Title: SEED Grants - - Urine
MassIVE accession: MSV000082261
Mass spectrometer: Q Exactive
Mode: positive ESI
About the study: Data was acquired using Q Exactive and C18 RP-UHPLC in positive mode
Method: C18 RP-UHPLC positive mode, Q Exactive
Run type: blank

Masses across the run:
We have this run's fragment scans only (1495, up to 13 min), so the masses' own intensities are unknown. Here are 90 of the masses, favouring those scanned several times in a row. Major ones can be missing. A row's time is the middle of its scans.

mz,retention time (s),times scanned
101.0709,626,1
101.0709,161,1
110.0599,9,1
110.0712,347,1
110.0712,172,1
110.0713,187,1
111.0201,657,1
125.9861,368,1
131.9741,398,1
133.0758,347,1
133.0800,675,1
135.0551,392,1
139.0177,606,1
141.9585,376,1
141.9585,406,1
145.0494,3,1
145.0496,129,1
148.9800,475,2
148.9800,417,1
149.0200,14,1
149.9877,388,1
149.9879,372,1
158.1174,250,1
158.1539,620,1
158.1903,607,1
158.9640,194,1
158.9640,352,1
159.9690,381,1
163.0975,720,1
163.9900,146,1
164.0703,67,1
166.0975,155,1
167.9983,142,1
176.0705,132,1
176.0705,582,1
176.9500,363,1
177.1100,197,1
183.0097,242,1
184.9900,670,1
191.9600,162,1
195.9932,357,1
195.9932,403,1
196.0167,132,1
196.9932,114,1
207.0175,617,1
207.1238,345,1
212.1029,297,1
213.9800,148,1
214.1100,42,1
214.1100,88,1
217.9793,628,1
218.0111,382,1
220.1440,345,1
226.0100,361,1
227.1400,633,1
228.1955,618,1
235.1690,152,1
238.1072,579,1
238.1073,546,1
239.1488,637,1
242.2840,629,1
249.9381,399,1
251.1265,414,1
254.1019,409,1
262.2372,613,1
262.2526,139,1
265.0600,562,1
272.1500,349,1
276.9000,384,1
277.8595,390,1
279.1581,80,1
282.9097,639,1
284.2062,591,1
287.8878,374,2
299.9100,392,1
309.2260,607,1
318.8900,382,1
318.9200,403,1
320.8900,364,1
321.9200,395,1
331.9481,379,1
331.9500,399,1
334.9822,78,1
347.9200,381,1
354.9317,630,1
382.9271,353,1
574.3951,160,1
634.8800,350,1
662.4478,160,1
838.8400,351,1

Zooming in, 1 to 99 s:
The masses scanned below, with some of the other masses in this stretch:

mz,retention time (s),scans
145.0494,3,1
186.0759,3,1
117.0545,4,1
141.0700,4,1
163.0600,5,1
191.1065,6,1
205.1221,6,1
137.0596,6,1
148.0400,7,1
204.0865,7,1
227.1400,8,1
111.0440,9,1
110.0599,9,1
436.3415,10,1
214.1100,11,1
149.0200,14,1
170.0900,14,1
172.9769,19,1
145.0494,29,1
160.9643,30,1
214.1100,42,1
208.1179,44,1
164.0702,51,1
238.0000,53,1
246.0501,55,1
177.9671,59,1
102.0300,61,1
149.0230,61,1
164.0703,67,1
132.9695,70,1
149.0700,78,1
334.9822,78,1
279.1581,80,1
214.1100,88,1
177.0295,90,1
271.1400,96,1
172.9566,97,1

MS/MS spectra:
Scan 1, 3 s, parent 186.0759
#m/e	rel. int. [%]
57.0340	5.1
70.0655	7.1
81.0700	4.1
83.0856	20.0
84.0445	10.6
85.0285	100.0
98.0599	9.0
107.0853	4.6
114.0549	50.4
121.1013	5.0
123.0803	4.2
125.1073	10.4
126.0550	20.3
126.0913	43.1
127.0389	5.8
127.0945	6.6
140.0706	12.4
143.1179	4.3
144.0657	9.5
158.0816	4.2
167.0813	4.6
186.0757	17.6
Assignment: Composition C8H12NO4+; not identified further.
Annotated peaks:
  m/z 186.0757 precursor
  m/z 158.0816 C7H12NO3+ loss of CO
  m/z 144.0657 C6H10NO3+ loss of C2H2O
  m/z 140.0706 C7H10NO2+ loss of CH2O2
  m/z 127.0389 C6H7O3+ loss of C2H5NO
  m/z 126.0550 C6H8NO2+ loss of C2H4O2
  m/z 114.0549 C5H8NO2+ loss of C3H4O2
  m/z 98.0599 C5H8NO+ loss of C3H4O3
  m/z 85.0285 C4H5O2+
  m/z 84.0445 C4H6NO+
  m/z 83.0856 C6H11+
  m/z 81.0700 C6H9+
  m/z 70.0655 C4H8N+
  m/z 57.0340 C3H5O+

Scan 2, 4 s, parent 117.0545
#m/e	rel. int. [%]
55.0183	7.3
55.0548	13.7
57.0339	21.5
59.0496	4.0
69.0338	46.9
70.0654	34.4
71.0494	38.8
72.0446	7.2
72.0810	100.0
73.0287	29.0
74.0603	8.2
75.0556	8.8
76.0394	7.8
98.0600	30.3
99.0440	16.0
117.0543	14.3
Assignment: Losses from the precursor: H2O to 99.0440, CH2O2 to 71.0494, C2H4O2 to 57.0339. By mass alone: 99.0440 C5H7O2+, 76.0394 C2H6NO2+, 75.0556 C2H7N2O+, 73.0287 C3H5O2+, 72.0446 C3H6NO+, 71.0494 C4H7O+, 69.0338 C4H5O+, 57.0339 C3H5O+, 55.0548 C4H7+, 55.0183 C3H3O+. No confident formula. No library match.

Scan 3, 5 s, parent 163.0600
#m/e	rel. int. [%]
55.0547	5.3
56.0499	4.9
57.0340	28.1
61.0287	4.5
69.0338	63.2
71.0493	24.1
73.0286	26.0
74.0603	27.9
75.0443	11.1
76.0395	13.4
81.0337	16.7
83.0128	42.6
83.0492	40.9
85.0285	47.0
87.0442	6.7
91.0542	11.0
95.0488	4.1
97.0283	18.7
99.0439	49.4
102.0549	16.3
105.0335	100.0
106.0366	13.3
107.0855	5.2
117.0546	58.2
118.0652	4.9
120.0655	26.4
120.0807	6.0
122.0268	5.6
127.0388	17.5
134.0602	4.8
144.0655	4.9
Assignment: Composition C6H11O5+; not identified further.
Annotated peaks:
  m/z 127.0388 C6H7O3+ loss of 2 H2O
  m/z 117.0546 C5H9O3+ loss of CH2O2
  m/z 99.0439 C5H7O2+ loss of CH2O2 + H2O
  m/z 97.0283 C5H5O2+
  m/z 87.0442 C4H7O2+ loss of C2H4O3
  m/z 85.0285 C4H5O2+ loss of C2H6O3
  m/z 83.0492 C5H7O+ loss of CH4O4
  m/z 83.0128 C4H3O2+
  m/z 81.0337 C5H5O+
  m/z 75.0443 C3H7O2+ loss of C3H4O3
  m/z 73.0286 C3H5O2+ loss of C3H6O3
  m/z 71.0493 C4H7O+ loss of C2H4O4
  m/z 69.0338 C4H5O+ loss of C2H6O4
  m/z 61.0287 C2H5O2+
  m/z 57.0340 C3H5O+
  m/z 55.0547 C4H7+

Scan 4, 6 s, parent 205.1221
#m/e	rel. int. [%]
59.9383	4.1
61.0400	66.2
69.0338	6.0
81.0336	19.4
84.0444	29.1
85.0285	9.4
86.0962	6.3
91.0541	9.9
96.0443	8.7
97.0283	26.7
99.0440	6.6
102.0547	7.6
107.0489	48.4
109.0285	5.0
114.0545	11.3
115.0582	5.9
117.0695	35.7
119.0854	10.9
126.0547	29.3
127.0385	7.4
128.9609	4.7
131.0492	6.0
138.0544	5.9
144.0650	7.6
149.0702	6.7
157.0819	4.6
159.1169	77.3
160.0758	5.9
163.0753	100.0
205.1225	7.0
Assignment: Composition C13H17O2+; not identified further. Likely class: Phenylpropanoic acids.
Annotated peaks:
  m/z 205.1225 precursor
  m/z 163.0753 C10H11O2+ loss of C3H6
  m/z 159.1169 C12H15+ loss of CH2O2
  m/z 131.0492 C9H7O+ loss of C4H10O
  m/z 119.0854 C9H11+ loss of C4H6O2
  m/z 117.0695 C9H9+ loss of C4H8O2
  m/z 109.0285 C6H5O2+ loss of C7H12
  m/z 107.0489 C7H7O+ loss of C6H10O
  m/z 99.0440 C5H7O2+
  m/z 97.0283 C5H5O2+
  m/z 91.0541 C7H7+
  m/z 85.0285 C4H5O2+
  m/z 81.0336 C5H5O+
  m/z 69.0338 C4H5O+

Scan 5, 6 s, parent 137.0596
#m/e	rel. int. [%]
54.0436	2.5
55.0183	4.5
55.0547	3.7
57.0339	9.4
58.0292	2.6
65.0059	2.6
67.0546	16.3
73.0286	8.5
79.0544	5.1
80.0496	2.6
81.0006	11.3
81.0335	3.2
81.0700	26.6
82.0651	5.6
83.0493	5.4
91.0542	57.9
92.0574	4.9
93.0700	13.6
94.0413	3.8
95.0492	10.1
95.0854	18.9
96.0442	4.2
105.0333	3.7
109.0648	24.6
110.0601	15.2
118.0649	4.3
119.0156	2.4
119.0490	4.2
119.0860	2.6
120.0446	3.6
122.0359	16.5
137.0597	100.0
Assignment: C8H9O2+; most likely C8H8O2 as [M+H]+. No structure assigned.
Ranked candidates for C8H8O2 [M+H]+:
  4-ethylcyclohexa-3,5-diene-1,2-dione, CCC1=CC(=O)C(=O)C=C1, p=5%
  3-ethylcyclohexa-3,5-diene-1,2-dione, CCC1=CC=CC(=O)C1=O, p=5%
  2,6-Dimethylbenzoquinone, CC1=CC(=O)C=C(C)C1=O, p=4%
  other, p=86%
Annotated peaks:
  m/z 137.0597 precursor
  m/z 122.0359 C7H6O2+•
  m/z 119.0490 C8H7O+ loss of H2O
  m/z 109.0648 C7H9O+ loss of CO
  m/z 105.0333 C7H5O+ loss of CH4O
  m/z 95.0492 C6H7O+ loss of C2H2O
  m/z 93.0700 C7H9+ loss of CO2
  m/z 91.0542 C7H7+ loss of CH2O2
  m/z 83.0493 C5H7O+ loss of C3H2O
  m/z 81.0700 C6H9+ loss of C2O2
  m/z 81.0335 C5H5O+ loss of C3H4O
  m/z 79.0544 C6H7+ loss of C2H2O2
  m/z 73.0286 C3H5O2+ loss of C5H4
  m/z 67.0546 C5H7+ loss of C3H2O2
  m/z 57.0339 C3H5O+ loss of C5H4O
  m/z 55.0547 C4H7+ loss of C4H2O2
  m/z 55.0183 C3H3O+ loss of C5H6O

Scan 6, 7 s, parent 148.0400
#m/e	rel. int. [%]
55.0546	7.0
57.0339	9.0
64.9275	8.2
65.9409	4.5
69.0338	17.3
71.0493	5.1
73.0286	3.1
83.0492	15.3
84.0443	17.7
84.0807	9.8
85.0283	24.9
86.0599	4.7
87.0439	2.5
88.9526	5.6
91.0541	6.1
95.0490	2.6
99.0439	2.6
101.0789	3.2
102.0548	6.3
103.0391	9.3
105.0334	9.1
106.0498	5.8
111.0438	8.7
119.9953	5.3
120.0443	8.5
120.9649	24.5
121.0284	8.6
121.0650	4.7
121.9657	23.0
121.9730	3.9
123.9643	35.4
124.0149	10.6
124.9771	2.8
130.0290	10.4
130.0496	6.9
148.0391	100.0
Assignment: Losses from the precursor: H2O to 130.0290, HCN to 121.0284, CO to 120.0443, HNCO to 105.0334. By mass alone: 86.0599 C4H8NO+, 84.0443 C4H6NO+, 83.0492 C5H7O+, 71.0493 C4H7O+, 69.0338 C4H5O+. No confident formula. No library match.

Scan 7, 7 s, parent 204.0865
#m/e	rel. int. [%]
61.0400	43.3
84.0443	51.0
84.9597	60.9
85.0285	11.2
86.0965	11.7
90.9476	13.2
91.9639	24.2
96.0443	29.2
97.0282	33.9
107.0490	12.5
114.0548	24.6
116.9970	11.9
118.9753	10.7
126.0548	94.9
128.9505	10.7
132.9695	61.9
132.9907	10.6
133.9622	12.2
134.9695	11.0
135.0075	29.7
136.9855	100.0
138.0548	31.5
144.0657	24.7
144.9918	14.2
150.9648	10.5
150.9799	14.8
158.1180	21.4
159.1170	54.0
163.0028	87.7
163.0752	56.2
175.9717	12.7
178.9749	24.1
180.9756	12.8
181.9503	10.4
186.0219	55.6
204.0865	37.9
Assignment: Tentative composition C8H14NO5+. Much of the strong signal is not assigned to this ion.

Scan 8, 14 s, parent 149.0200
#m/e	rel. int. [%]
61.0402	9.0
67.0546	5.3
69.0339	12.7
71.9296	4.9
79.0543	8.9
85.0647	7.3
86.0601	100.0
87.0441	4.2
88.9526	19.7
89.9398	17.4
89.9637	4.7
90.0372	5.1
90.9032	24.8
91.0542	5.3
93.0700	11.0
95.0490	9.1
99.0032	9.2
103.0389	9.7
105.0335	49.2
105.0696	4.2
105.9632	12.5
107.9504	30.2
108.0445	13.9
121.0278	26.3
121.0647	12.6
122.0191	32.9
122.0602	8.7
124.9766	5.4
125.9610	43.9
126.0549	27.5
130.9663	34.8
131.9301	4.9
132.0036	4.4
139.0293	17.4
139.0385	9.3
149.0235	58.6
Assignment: By mass alone: 69.0339 C4H5O+. No confident formula. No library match.

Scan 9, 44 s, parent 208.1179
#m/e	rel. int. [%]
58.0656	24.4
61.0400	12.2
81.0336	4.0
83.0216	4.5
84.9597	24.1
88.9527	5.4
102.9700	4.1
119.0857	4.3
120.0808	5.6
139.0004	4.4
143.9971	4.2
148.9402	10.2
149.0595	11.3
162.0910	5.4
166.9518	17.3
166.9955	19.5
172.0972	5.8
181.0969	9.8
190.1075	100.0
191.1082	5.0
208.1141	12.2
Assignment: C8H18NO5+; most likely C8H17NO5 as [M+H]+. No structure assigned.
Annotated peaks:
  m/z 190.1075 C8H16NO4+ loss of H2O
  m/z 172.0972 C8H14NO3+ loss of 2 H2O
  m/z 81.0336 C5H5O+
  m/z 58.0656 C3H8N+

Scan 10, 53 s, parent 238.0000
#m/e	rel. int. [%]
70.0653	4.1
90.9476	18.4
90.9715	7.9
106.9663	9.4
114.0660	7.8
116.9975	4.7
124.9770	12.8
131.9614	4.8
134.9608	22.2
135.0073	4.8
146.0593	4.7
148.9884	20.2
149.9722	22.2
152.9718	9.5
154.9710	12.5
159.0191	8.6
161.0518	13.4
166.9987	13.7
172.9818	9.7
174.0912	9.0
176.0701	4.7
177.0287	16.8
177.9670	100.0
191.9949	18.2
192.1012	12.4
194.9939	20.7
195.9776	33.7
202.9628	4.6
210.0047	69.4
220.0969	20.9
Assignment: Likely inorganic or metal-containing ion.

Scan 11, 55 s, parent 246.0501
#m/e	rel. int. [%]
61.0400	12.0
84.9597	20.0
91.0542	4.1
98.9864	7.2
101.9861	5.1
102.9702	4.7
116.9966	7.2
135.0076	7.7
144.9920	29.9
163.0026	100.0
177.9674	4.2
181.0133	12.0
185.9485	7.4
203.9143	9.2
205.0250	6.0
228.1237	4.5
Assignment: Tentative formulas, best first: C7H14NNaO5P+, score 0.15. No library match.

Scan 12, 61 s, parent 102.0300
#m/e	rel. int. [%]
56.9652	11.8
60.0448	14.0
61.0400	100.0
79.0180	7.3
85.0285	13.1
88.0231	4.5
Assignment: By mass alone: 85.0285 C4H5O2+. No confident formula. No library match.

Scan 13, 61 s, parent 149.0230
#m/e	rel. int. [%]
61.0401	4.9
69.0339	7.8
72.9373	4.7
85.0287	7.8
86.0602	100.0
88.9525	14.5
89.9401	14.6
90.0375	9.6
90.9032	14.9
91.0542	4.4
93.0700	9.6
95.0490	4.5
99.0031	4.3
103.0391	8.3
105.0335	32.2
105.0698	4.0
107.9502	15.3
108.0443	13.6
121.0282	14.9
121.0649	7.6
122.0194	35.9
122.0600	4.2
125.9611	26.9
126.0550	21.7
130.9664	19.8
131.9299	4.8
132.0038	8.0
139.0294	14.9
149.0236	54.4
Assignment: Losses from the precursor: CO to 121.0282, CO2 to 105.0335. By mass alone: 86.0602 C4H8NO+, 85.0287 C4H5O2+, 69.0339 C4H5O+. No confident formula. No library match.

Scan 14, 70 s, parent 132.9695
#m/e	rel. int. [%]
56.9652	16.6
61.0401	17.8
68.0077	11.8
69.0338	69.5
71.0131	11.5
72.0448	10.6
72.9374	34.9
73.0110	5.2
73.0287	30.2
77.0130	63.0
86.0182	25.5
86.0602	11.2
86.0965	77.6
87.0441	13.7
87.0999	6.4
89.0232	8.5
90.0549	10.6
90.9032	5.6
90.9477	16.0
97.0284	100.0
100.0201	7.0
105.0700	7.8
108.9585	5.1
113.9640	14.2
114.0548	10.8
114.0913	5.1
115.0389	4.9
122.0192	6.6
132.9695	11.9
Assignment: No confident formula. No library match.

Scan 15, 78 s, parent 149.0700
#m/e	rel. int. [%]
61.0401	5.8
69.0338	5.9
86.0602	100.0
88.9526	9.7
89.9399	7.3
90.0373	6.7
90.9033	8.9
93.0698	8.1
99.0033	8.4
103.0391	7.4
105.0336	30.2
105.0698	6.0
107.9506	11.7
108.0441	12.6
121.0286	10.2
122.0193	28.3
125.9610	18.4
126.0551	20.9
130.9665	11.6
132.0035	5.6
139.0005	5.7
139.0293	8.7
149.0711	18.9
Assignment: C8H9N2O+; most likely C8H8N2O as [M+H]+. No structure assigned.

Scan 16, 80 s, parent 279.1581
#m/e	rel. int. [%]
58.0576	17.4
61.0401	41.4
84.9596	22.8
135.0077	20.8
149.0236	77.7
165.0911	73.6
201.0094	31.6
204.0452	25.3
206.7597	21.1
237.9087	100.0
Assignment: Tentative composition C16H23O4+.

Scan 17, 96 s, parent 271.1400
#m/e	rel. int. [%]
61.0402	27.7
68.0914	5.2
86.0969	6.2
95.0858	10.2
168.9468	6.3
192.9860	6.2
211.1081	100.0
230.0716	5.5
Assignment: Tentative formulas, best first: C11H19N4O4+, score 0.69. Top candidate: [M+H]+ of C11H18N4O4. If C11H19N4O4+: assigned ions: 211.1081 C10H15N2O3+, 95.0858 C7H11+, 86.0969 C5H12N+. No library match.

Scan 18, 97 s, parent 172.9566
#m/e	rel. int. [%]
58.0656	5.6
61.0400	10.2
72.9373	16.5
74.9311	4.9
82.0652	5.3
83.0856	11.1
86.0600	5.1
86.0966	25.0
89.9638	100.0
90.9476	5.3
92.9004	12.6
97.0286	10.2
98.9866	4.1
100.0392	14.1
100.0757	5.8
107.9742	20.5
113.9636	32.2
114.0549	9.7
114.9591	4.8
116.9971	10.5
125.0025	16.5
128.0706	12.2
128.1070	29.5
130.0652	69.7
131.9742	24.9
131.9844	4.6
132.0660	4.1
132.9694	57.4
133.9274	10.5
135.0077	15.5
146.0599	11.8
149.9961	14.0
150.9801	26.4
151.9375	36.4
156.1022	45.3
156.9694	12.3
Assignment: No confident formula. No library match.

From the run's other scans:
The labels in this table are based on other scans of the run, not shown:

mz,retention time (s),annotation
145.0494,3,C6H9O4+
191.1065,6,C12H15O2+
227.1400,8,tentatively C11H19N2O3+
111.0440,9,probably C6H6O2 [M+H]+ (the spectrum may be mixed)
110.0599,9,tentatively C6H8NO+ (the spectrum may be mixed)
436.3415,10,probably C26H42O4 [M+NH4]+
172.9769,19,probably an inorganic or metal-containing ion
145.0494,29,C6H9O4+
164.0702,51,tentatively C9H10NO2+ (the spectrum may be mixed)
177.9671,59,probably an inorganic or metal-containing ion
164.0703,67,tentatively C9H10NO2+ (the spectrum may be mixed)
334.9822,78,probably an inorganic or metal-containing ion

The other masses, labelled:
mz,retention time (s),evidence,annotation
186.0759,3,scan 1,C8H12NO4+
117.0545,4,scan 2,unassigned
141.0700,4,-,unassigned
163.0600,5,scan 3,C6H11O5+
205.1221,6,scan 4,C13H17O2+
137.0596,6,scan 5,probably C8H8O2 [M+H]+
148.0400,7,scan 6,unassigned
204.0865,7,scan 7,tentatively C8H14NO5+ (the spectrum may be mixed)
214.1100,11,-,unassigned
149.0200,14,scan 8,unassigned
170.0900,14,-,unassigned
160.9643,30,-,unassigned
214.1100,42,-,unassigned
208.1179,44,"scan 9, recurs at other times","probably C8H17NO5 [M+H]+ (perhaps background, or a peak's tail)"
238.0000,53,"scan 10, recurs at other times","probably an inorganic or metal-containing ion (perhaps background, or a peak's tail)"
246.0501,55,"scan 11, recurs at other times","unassigned (perhaps background, or a peak's tail)"
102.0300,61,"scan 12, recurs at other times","unassigned (perhaps background, or a peak's tail)"
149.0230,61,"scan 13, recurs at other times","unassigned (perhaps background, or a peak's tail)"
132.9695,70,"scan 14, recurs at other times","unassigned (perhaps background, or a peak's tail)"
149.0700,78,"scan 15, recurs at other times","probably C8H8N2O [M+H]+ (perhaps background, or a peak's tail)"
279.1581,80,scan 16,tentatively C16H23O4+
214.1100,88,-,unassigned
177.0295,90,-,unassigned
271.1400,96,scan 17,unassigned
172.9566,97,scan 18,unassigned